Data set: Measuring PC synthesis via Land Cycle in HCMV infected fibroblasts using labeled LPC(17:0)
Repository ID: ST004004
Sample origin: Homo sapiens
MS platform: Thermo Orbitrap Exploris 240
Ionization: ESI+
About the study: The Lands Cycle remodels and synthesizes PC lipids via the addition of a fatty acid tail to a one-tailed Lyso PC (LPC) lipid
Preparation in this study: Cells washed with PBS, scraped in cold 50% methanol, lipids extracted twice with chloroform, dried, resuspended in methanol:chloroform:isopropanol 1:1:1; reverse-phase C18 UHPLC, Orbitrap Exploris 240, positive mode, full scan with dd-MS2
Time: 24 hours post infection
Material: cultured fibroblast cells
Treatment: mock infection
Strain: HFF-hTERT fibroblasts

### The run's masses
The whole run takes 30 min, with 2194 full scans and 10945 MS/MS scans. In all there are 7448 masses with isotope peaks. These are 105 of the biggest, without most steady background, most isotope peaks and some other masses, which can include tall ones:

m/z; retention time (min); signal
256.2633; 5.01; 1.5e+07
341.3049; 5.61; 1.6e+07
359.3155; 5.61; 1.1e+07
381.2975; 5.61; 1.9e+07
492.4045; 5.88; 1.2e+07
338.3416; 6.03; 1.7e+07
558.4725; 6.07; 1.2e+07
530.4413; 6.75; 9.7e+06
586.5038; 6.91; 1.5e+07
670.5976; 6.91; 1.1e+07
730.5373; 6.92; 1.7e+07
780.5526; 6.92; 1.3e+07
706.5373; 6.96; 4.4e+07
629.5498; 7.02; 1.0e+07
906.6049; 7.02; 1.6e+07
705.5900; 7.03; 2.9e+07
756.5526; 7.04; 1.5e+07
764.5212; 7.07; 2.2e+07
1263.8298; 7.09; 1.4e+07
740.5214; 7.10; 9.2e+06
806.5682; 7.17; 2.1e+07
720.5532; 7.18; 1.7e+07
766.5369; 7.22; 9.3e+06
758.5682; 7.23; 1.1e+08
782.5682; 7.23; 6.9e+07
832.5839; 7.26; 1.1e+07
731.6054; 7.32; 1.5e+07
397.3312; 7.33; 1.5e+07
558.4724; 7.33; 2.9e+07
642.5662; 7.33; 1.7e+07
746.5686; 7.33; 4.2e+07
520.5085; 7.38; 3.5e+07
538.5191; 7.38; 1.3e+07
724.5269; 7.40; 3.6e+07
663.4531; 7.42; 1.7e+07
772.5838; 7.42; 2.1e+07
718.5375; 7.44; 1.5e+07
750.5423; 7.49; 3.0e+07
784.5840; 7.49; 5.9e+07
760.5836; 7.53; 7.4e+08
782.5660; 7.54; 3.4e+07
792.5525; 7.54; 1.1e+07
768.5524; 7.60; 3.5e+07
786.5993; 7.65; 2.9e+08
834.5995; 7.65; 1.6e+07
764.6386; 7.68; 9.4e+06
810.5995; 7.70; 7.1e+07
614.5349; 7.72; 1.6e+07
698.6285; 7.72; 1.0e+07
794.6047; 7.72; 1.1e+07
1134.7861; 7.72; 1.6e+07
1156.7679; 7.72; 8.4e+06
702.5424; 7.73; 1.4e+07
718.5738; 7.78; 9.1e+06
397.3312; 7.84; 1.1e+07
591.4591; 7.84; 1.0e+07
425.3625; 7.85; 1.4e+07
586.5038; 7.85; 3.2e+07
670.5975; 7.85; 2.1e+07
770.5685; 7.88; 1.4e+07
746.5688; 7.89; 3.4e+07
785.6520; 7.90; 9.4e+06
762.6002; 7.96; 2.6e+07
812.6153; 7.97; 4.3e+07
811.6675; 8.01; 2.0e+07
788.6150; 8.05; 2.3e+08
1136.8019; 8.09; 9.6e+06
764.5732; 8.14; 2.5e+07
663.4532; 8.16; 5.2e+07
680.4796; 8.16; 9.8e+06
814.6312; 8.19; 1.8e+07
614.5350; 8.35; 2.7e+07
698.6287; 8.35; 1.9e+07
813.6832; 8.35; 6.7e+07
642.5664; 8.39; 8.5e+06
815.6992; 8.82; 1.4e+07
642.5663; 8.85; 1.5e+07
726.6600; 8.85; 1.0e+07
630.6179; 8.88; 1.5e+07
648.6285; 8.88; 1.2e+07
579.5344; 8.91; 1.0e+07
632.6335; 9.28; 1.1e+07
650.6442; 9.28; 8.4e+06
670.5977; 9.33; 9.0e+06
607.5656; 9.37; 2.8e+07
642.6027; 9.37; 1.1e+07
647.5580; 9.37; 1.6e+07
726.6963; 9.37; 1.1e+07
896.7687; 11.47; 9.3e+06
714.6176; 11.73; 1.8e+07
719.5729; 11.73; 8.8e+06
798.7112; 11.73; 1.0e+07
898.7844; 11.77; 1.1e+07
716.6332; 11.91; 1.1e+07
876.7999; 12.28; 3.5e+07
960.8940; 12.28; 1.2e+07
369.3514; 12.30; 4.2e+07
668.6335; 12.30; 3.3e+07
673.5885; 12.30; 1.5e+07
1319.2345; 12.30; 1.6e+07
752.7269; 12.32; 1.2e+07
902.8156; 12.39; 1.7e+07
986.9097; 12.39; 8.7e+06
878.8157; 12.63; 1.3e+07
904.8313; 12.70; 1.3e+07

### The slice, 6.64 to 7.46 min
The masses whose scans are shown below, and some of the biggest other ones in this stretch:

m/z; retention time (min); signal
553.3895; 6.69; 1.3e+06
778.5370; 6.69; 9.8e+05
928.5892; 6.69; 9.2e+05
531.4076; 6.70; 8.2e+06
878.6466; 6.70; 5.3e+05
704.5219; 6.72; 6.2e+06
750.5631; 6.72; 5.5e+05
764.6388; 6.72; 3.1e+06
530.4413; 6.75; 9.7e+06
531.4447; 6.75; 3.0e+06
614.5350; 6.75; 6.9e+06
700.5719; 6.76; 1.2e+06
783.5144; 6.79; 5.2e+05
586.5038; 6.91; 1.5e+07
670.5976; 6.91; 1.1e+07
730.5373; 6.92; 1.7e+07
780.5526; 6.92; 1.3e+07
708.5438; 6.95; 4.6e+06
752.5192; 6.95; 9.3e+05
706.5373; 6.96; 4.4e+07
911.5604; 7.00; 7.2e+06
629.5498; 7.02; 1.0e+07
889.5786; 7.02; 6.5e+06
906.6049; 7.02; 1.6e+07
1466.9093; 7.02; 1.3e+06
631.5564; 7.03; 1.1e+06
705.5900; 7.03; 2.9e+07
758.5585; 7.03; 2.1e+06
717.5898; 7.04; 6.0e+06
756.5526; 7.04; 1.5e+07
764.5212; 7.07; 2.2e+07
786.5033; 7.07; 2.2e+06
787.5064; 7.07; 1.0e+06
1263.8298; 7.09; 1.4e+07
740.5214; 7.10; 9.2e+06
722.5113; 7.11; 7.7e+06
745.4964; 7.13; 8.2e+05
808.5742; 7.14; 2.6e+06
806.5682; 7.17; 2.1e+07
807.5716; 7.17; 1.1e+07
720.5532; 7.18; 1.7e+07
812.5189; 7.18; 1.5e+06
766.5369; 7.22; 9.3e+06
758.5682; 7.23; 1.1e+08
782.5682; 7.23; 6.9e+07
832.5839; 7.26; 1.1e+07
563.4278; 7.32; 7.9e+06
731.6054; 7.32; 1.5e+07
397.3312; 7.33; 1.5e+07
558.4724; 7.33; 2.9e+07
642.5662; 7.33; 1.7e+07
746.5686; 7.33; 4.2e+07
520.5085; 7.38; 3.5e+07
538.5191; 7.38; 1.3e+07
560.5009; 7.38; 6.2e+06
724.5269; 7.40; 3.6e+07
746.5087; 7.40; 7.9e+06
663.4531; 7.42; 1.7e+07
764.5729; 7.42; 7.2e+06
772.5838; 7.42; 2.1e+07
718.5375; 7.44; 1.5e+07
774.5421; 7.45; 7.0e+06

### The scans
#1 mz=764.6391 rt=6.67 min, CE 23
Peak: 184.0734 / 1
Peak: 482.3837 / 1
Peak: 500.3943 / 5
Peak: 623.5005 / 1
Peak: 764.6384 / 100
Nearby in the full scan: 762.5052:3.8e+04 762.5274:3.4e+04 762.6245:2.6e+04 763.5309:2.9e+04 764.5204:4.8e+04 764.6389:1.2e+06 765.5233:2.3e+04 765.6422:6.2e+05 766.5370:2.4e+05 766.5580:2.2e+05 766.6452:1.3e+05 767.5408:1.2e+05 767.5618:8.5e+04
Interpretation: Best ion formula, uncertain: C46H86NO7+. The call may need more than this one scan.
Peak assignments:
  482.3837 C28H52NO5+
  500.3943 C28H54NO6+
  764.6384 C46H86NO7+ precursor

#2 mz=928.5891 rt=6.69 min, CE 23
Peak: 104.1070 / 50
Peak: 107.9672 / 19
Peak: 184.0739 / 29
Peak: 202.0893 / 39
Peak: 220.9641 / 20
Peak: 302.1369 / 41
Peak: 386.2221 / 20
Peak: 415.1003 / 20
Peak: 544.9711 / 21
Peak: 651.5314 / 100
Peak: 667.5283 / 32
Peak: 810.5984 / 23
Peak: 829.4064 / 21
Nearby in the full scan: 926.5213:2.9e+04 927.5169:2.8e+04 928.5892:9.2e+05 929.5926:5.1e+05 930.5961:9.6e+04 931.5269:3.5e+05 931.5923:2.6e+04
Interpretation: Best ion formula, uncertain: C49H87NO13P+.
Peak assignments:
  184.0739 C5H15NO4P+
  302.1369 C10H25NO7P+
  386.2221 C20H35O5P+•
  415.1003 C14H24O12P+
  651.5314 C36H76O7P+
  810.5984 C46H85NO8P+

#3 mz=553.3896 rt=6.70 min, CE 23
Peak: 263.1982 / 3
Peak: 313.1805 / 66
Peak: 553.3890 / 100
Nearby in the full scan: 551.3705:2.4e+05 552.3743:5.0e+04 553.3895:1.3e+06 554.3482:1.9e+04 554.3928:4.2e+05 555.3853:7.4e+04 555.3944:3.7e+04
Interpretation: Likely CCCCCCCCCCCCOC(=O)CCSCCC(=O)OCCCCCCC(O)CCCCC or a close isomer (C30H58O5S, [M+Na]+). Class: Carboxylic acids and derivatives. This ion alone may not settle the call.
Peak assignments:
  263.1982 C15H28NaO2+
  313.1805 C15H30NaO3S+
  553.3890 C30H58NaO5S+ precursor

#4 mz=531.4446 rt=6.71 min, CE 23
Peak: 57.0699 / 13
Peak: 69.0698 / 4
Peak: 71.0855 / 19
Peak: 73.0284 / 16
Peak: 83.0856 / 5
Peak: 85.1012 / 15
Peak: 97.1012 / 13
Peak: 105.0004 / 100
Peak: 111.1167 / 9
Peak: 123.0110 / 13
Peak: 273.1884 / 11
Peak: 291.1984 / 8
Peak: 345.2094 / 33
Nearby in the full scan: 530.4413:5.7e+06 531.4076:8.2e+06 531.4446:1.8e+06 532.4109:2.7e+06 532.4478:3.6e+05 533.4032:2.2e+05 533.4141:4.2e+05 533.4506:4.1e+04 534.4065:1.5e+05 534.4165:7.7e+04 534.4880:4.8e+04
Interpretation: Ion formula C30H60NO6+; adduct and structure open. The selected precursor is its M+1 isotope peak. The spectrum may be mixed.

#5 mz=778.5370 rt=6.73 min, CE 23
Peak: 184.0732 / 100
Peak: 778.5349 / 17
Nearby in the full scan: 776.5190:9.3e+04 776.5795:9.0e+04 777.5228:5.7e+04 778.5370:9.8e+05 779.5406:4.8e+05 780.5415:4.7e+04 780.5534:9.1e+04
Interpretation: Likely formula C44H76NO8P ([M+H]+, ion C44H77NO8P+). Class: Glycerophospholipids. This scan alone may not settle the call.
Peak assignments:
  184.0732 C5H15NO4P+
  778.5349 C44H77NO8P+ precursor

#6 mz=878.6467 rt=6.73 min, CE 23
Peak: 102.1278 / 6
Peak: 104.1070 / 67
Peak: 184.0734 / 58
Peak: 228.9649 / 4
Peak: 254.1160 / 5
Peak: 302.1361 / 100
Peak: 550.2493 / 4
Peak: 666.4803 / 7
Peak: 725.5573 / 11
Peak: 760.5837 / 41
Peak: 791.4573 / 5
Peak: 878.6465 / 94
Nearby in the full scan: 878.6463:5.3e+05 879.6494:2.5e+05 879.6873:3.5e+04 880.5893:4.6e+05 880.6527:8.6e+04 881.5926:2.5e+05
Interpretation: Formula: undetermined. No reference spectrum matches.

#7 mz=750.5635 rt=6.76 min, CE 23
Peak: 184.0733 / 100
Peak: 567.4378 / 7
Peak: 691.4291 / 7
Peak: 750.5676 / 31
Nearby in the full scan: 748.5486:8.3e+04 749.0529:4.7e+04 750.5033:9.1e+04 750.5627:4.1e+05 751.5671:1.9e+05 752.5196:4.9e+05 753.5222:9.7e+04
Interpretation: Best ion formula, uncertain: C40H81NO9P+.
Peak assignments:
  184.0733 C5H15NO4P+
  567.4378 C30H64O7P+
  750.5676 C40H81NO9P+ precursor

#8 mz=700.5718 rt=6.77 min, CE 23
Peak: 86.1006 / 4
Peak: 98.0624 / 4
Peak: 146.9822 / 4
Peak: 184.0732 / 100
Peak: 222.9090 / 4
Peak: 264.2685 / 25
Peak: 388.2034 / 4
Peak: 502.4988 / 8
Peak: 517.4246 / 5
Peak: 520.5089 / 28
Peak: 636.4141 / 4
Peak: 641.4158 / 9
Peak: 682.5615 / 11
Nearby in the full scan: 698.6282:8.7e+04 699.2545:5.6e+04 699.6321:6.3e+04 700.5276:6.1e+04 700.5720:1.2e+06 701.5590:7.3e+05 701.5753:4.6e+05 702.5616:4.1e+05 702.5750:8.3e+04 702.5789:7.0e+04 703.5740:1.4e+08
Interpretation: Mass differences fit H2O to 682.5615, C6H12O6 to 520.5089. Formula: undetermined. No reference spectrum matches.

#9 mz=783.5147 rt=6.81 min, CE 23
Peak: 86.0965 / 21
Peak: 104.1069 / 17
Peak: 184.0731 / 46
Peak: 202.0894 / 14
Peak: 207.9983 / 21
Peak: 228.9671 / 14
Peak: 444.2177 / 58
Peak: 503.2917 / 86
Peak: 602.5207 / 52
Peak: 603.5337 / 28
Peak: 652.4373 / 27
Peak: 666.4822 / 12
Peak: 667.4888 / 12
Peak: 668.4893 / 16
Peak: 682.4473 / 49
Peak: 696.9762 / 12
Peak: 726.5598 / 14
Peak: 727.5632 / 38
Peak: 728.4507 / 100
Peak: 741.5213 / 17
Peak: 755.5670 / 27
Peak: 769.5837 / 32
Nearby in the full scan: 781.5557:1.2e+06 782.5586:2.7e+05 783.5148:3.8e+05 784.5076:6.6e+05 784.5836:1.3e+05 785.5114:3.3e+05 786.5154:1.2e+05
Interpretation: Formula: undetermined. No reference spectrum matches.

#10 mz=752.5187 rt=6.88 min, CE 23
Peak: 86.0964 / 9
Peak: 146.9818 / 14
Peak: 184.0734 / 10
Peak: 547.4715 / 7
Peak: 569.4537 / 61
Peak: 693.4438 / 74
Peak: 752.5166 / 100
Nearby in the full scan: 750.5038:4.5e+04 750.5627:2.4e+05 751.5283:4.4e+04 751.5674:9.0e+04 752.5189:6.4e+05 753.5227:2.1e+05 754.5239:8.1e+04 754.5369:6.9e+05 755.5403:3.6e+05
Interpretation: Ion formula C40H76NNaO8P+; adduct and structure open. Class: Glycerophospholipids.
Peak assignments:
  86.0964 C5H12N+
  146.9818 C2H5NaO4P+
  547.4715 C35H63O4+
  752.5166 C40H76NNaO8P+ precursor

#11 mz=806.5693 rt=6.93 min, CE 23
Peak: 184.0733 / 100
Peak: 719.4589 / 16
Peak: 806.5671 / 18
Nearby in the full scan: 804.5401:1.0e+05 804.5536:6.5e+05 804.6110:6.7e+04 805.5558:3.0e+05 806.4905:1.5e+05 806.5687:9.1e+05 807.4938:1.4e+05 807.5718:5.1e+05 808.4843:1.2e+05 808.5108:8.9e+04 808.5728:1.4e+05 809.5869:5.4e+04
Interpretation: Likely formula C46H80NO8P ([M+H]+, ion C46H81NO8P+). Class: Glycerophospholipids.
Peak assignments:
  184.0733 C5H15NO4P+
  806.5671 C46H81NO8P+ precursor

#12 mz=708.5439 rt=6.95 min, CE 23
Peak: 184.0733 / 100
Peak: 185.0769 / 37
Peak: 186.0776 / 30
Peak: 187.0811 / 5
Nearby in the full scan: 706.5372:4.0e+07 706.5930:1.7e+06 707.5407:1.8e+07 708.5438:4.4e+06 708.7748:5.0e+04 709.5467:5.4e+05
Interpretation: Likely the lipid PC 30:0 (C38H76NO8P, [M+H]+). The selected precursor is its M+2 isotope peak.

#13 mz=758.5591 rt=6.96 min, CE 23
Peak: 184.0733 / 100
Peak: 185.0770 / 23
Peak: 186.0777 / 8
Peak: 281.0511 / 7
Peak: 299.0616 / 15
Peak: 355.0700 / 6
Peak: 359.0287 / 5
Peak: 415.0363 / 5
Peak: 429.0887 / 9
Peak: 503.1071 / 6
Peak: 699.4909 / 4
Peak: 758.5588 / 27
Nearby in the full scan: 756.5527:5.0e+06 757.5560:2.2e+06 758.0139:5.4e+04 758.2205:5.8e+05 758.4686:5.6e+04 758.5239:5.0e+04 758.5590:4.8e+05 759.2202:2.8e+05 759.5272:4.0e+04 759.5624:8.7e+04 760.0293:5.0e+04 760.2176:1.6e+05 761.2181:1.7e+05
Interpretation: Likely the lipid PC 34:3 (C42H78NO8P, [M+H]+). The selected precursor is its M+2 isotope peak. The spectrum may be mixed.

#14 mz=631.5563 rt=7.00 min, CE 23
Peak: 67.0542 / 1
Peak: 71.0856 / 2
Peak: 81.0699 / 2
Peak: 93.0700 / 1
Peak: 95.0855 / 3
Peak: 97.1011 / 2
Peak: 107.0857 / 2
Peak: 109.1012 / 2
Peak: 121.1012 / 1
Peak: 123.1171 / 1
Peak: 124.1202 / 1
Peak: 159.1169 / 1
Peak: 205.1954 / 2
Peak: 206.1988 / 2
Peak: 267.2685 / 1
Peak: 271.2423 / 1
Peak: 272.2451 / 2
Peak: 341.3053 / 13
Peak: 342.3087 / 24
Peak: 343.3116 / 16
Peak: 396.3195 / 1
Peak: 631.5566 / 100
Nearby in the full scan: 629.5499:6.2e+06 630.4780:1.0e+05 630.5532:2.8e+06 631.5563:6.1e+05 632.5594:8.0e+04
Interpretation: Formula: undetermined. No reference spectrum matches.

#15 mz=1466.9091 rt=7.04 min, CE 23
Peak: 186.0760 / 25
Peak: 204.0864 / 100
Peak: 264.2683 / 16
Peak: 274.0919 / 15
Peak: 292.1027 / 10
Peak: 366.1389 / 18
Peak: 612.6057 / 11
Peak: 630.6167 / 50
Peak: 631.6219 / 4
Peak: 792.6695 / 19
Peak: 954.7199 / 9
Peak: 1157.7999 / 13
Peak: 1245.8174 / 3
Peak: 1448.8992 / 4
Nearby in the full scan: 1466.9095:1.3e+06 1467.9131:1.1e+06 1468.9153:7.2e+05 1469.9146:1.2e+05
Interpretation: Likely formula C73H131N3O26 ([M+H]+, ion C73H132N3O26+). Class: Sphingolipids.
Peak assignments:
  186.0760 C8H12NO4+
  204.0864 C8H14NO5+
  264.2683 C18H34N+
  274.0919 C11H16NO7+
  292.1027 C11H18NO8+
  366.1389 C14H24NO10+
  954.7199 C49H100N3O14+
  1448.8992 C73H130N3O25+ loss of H2O

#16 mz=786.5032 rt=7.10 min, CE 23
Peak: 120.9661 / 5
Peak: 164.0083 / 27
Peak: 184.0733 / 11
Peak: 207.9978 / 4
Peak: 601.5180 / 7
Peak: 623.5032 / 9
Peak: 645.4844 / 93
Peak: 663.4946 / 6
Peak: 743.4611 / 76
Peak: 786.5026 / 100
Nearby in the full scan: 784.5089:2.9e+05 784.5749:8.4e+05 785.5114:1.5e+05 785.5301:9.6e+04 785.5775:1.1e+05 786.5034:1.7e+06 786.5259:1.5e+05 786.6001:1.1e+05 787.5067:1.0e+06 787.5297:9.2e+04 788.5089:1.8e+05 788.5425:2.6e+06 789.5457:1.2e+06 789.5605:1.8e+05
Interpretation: Ion formula C43H74NNaO8P+; adduct and structure open. Class: Glycerophospholipids. This scan alone may not settle the call.
Peak assignments:
  164.0083 C2H8NNaO4P+
  207.9978 C3H8NNaO6P+
  623.5032 C41H67O4+
  645.4844 C41H66NaO4+
  743.4611 C41H69NaO8P+ loss of C2H5N
  786.5026 C43H74NNaO8P+ precursor

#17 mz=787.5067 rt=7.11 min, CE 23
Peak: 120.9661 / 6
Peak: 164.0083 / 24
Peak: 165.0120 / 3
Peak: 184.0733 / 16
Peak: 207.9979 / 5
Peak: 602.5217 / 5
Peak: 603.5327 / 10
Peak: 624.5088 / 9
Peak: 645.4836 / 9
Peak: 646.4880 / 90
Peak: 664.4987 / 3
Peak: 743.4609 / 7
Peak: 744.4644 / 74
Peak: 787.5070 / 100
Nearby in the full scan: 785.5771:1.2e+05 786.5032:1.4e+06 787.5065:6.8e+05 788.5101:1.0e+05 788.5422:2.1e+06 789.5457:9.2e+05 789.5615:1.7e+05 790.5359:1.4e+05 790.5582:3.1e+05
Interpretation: Ion formula C43H74NNaO8P+; adduct and structure open. The selected precursor is its M+1 isotope peak.

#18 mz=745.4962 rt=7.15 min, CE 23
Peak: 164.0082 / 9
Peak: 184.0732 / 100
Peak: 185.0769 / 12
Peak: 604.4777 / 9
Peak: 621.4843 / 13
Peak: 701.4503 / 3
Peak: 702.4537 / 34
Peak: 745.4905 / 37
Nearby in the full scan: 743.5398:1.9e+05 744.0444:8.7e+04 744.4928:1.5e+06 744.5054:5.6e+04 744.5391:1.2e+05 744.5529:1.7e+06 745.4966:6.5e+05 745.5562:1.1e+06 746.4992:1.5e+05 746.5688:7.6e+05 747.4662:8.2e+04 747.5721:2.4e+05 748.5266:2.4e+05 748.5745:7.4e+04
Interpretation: Ion formula C41H72NNaO7P+; adduct and structure open. Class: Glycerophospholipids. The selected precursor is its M+1 isotope peak. The spectrum may be mixed.

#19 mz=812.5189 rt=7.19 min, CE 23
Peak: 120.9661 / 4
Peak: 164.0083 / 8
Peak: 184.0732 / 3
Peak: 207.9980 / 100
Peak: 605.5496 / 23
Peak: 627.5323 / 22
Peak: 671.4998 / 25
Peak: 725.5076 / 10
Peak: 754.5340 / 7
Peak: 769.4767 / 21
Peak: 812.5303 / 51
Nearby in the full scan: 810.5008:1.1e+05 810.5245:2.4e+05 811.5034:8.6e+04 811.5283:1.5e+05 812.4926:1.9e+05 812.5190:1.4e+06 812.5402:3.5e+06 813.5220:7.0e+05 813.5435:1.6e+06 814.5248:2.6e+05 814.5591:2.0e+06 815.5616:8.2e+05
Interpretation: Best ion formula, uncertain: C45H76NNaO8P+. The spectrum may be mixed.
Peak assignments:
  164.0083 C2H8NNaO4P+
  207.9980 C3H8NNaO6P+
  627.5323 C39H72NaO4+
  671.4998 C43H68NaO4+
  769.4767 C43H71NaO8P+ loss of C2H5N

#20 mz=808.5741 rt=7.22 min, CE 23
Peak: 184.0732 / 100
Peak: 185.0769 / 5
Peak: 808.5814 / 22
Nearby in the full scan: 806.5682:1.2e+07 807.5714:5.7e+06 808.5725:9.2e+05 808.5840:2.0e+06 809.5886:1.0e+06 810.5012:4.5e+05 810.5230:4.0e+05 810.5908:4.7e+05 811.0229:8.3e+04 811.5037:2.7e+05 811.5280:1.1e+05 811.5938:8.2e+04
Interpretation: Likely the lipid PC 38:6 (C46H80NO8P, [M+H]+). The selected precursor is its M+2 isotope peak. The spectrum may be mixed.

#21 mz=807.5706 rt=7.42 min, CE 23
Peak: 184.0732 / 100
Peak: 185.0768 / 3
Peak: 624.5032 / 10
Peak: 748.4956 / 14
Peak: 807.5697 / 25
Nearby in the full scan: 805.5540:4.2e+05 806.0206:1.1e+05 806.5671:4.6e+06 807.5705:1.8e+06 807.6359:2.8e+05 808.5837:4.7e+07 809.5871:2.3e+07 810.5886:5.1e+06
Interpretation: Likely the lipid PC 38:6 (C46H80NO8P, [M+H]+). The selected precursor is its M+1 isotope peak.

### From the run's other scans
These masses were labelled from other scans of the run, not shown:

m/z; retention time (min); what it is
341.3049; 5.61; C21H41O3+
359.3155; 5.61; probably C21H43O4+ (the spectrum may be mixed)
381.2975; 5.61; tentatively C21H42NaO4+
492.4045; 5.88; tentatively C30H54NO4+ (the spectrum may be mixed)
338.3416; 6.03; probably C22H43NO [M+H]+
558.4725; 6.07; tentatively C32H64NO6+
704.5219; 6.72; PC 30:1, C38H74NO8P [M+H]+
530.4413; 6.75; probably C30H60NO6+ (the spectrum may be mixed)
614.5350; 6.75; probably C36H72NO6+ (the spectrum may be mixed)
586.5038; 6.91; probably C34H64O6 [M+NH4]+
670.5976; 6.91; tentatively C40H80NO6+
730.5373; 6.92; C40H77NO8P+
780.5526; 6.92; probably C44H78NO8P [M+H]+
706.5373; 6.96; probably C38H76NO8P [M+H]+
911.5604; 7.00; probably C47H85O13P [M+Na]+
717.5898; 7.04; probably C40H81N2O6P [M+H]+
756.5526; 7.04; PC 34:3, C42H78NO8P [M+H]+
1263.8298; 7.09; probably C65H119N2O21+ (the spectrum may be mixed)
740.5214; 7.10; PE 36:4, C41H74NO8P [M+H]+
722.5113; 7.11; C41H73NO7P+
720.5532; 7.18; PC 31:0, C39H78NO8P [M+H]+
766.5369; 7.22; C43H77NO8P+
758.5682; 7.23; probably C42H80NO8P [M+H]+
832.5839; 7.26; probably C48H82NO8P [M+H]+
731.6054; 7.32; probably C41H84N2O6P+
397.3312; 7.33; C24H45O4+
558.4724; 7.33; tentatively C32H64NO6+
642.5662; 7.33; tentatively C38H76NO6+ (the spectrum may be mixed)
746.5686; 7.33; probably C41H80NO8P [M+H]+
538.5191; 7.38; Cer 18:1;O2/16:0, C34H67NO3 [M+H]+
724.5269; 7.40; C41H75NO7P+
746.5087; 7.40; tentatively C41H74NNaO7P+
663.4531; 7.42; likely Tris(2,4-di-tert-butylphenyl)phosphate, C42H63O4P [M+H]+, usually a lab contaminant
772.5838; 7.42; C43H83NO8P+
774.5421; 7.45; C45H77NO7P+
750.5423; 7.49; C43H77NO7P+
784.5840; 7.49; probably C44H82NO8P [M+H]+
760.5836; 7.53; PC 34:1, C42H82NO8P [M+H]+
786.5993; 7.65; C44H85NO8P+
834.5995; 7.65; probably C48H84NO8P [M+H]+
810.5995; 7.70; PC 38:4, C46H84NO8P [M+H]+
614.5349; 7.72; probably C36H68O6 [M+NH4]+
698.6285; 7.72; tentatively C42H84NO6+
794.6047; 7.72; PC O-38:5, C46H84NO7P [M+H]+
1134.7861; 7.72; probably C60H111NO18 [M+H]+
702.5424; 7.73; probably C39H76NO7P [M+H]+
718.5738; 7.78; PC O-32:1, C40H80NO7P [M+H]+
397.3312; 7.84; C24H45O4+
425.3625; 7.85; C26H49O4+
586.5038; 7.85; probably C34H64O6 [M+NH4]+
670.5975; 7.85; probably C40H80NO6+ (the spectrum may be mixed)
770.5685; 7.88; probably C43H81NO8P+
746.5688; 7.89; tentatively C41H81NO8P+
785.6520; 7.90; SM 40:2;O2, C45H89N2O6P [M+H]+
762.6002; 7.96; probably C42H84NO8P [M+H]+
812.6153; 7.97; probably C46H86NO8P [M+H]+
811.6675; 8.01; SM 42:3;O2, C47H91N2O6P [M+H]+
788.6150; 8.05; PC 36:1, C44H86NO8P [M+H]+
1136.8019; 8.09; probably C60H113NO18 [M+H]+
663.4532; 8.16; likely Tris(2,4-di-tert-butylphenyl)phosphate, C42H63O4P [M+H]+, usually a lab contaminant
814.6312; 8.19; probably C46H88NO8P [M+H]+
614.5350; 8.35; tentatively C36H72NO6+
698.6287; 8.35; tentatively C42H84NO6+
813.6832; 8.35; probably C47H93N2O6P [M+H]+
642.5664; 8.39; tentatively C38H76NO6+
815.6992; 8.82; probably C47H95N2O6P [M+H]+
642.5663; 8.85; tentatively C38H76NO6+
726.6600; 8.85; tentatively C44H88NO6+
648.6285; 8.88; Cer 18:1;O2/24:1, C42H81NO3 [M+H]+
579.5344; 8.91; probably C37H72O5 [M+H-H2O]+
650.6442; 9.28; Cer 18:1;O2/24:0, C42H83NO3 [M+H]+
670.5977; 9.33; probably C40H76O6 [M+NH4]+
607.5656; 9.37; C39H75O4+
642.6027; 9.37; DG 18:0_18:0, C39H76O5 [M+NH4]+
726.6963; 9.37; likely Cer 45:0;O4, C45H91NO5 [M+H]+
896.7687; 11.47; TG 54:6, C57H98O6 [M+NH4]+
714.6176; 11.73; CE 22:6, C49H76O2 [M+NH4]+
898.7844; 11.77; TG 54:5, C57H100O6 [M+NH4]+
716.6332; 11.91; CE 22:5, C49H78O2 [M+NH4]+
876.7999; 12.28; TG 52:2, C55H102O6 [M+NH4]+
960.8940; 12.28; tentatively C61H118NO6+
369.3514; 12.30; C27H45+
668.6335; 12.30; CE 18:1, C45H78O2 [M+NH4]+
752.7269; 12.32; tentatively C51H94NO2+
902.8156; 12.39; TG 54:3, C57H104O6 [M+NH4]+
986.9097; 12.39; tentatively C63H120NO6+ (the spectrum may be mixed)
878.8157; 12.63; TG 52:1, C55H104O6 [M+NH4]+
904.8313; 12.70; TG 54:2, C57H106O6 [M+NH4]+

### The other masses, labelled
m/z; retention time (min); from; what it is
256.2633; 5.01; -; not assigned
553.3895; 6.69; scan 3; likely CCCCCCCCCCCCOC(=O)CCSCCC(=O)OCCCCCCC(O)CCCCC or an isomer, C30H58O5S [M+Na]+, usually a lab contaminant
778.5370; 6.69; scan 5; probably C44H76NO8P [M+H]+
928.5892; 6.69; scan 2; tentatively C49H87NO13P+
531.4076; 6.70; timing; probably [M+H]+ of the molecule that gives 553.3895 (likely CCCCCCCCCCCCOC(=O)CCSCCC(=O)OCCCCCCC(O)CCCCC or an isomer), usually a lab contaminant
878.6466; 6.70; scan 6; not assigned
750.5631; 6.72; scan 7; tentatively C40H81NO9P+
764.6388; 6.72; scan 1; tentatively C46H86NO7+
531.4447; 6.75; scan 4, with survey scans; probably an isotope peak of 530.4413
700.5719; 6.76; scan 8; not assigned
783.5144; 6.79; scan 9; not assigned
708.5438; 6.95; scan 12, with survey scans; probably an isotope peak of 706.5373
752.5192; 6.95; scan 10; C40H76NNaO8P+
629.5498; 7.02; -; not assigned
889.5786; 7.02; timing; probably [M+H]+ of the molecule that gives 911.5604 (C47H85O13P)
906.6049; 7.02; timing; probably [M+NH4]+ of the molecule that gives 911.5604 (C47H85O13P)
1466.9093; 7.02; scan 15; probably C73H131N3O26 [M+H]+
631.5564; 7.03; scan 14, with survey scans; probably an isotope peak of 629.5498
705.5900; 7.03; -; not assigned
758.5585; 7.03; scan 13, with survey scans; probably an isotope peak of 756.5526
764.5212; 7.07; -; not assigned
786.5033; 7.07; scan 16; probably C43H74NNaO8P+
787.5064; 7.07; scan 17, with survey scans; probably an isotope peak of 786.5033
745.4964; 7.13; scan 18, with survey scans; probably an isotope peak of 744.4927
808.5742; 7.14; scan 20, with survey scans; probably an isotope peak of 806.5682
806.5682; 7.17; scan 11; probably C46H80NO8P [M+H]+
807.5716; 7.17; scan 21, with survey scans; probably an isotope peak of 806.5682
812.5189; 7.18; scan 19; tentatively C45H76NNaO8P+ (the spectrum may be mixed)
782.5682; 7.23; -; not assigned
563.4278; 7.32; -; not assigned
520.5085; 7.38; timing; probably [M+H-H2O]+ of the molecule that gives 538.5191 (Cer 18:1;O2/16:0)
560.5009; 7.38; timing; probably [M+Na]+ of the molecule that gives 538.5191 (Cer 18:1;O2/16:0)
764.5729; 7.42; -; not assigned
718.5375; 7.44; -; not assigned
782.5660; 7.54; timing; probably [M+Na]+ of the molecule that gives 760.5836 (PC 34:1)
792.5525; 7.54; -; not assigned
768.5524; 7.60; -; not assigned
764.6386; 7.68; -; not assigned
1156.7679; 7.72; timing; probably [M+Na]+ of the molecule that gives 1134.7861 (C60H111NO18)
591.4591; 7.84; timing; probably [M+Na]+ of the molecule that gives 586.5038 (C34H64O6)
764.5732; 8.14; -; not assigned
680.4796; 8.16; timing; probably [M+NH4]+ of the molecule that gives 663.4532 (likely Tris(2,4-di-tert-butylphenyl)phosphate), usually a lab contaminant
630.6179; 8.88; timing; probably [M+H-H2O]+ of the molecule that gives 648.6285 (Cer 18:1;O2/24:1)
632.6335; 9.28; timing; probably [M+H-H2O]+ of the molecule that gives 650.6442 (Cer 18:1;O2/24:0)
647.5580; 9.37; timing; probably [M+Na]+ of the molecule that gives 642.6027 (DG 18:0_18:0)
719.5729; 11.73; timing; probably [M+Na]+ of the molecule that gives 714.6176 (CE 22:6)
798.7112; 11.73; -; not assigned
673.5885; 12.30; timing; probably [M+Na]+ of the molecule that gives 668.6335 (CE 18:1)
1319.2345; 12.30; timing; probably [2M+NH4]+ of the molecule that gives 668.6335 (CE 18:1)

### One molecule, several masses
- At 6.69 min, 2 masses probably come from one molecule, likely CCCCCCCCCCCCOC(=O)CCSCCC(=O)OCCCCCCC(O)CCCCC or an isomer (C30H58O5S), usually a lab contaminant: 553.3895 [M+Na]+ and 531.4076 [M+H]+.
- At 7.00 min, 3 masses probably come from one molecule, C47H85O13P: 911.5604 [M+Na]+, 889.5786 [M+H]+ and 906.6049 [M+NH4]+.
- At 7.38 min, 3 masses probably come from one molecule, Cer 18:1;O2/16:0 (C34H67NO3): 538.5191 [M+H]+, 560.5009 [M+Na]+ and 520.5085 [M+H-H2O]+.
- At 7.53 min, 2 masses probably come from one molecule, PC 34:1 (C42H82NO8P): 760.5836 [M+H]+ and 782.5660 [M+Na]+.
- At 7.72 min, 2 masses probably come from one molecule, C60H111NO18: 1134.7861 [M+H]+ and 1156.7679 [M+Na]+.
- At 7.85 min, 2 masses probably come from one molecule, C34H64O6: 586.5038 [M+NH4]+ and 591.4591 [M+Na]+.
- At 8.16 min, 2 masses probably come from one molecule, likely Tris(2,4-di-tert-butylphenyl)phosphate (C42H63O4P), usually a lab contaminant: 663.4532 [M+H]+ and 680.4796 [M+NH4]+.
- At 8.88 min, 2 masses probably come from one molecule, Cer 18:1;O2/24:1 (C42H81NO3): 648.6285 [M+H]+ and 630.6179 [M+H-H2O]+.
- At 9.28 min, 2 masses probably come from one molecule, Cer 18:1;O2/24:0 (C42H83NO3): 650.6442 [M+H]+ and 632.6335 [M+H-H2O]+.
- At 9.37 min, 2 masses probably come from one molecule, DG 18:0_18:0 (C39H76O5): 642.6027 [M+NH4]+ and 647.5580 [M+Na]+.
- At 11.73 min, 2 masses probably come from one molecule, CE 22:6 (C49H76O2): 714.6176 [M+NH4]+ and 719.5729 [M+Na]+.
- At 12.30 min, 3 masses probably come from one molecule, CE 18:1 (C45H78O2): 668.6335 [M+NH4]+, 673.5885 [M+Na]+ and 1319.2345 [2M+NH4]+.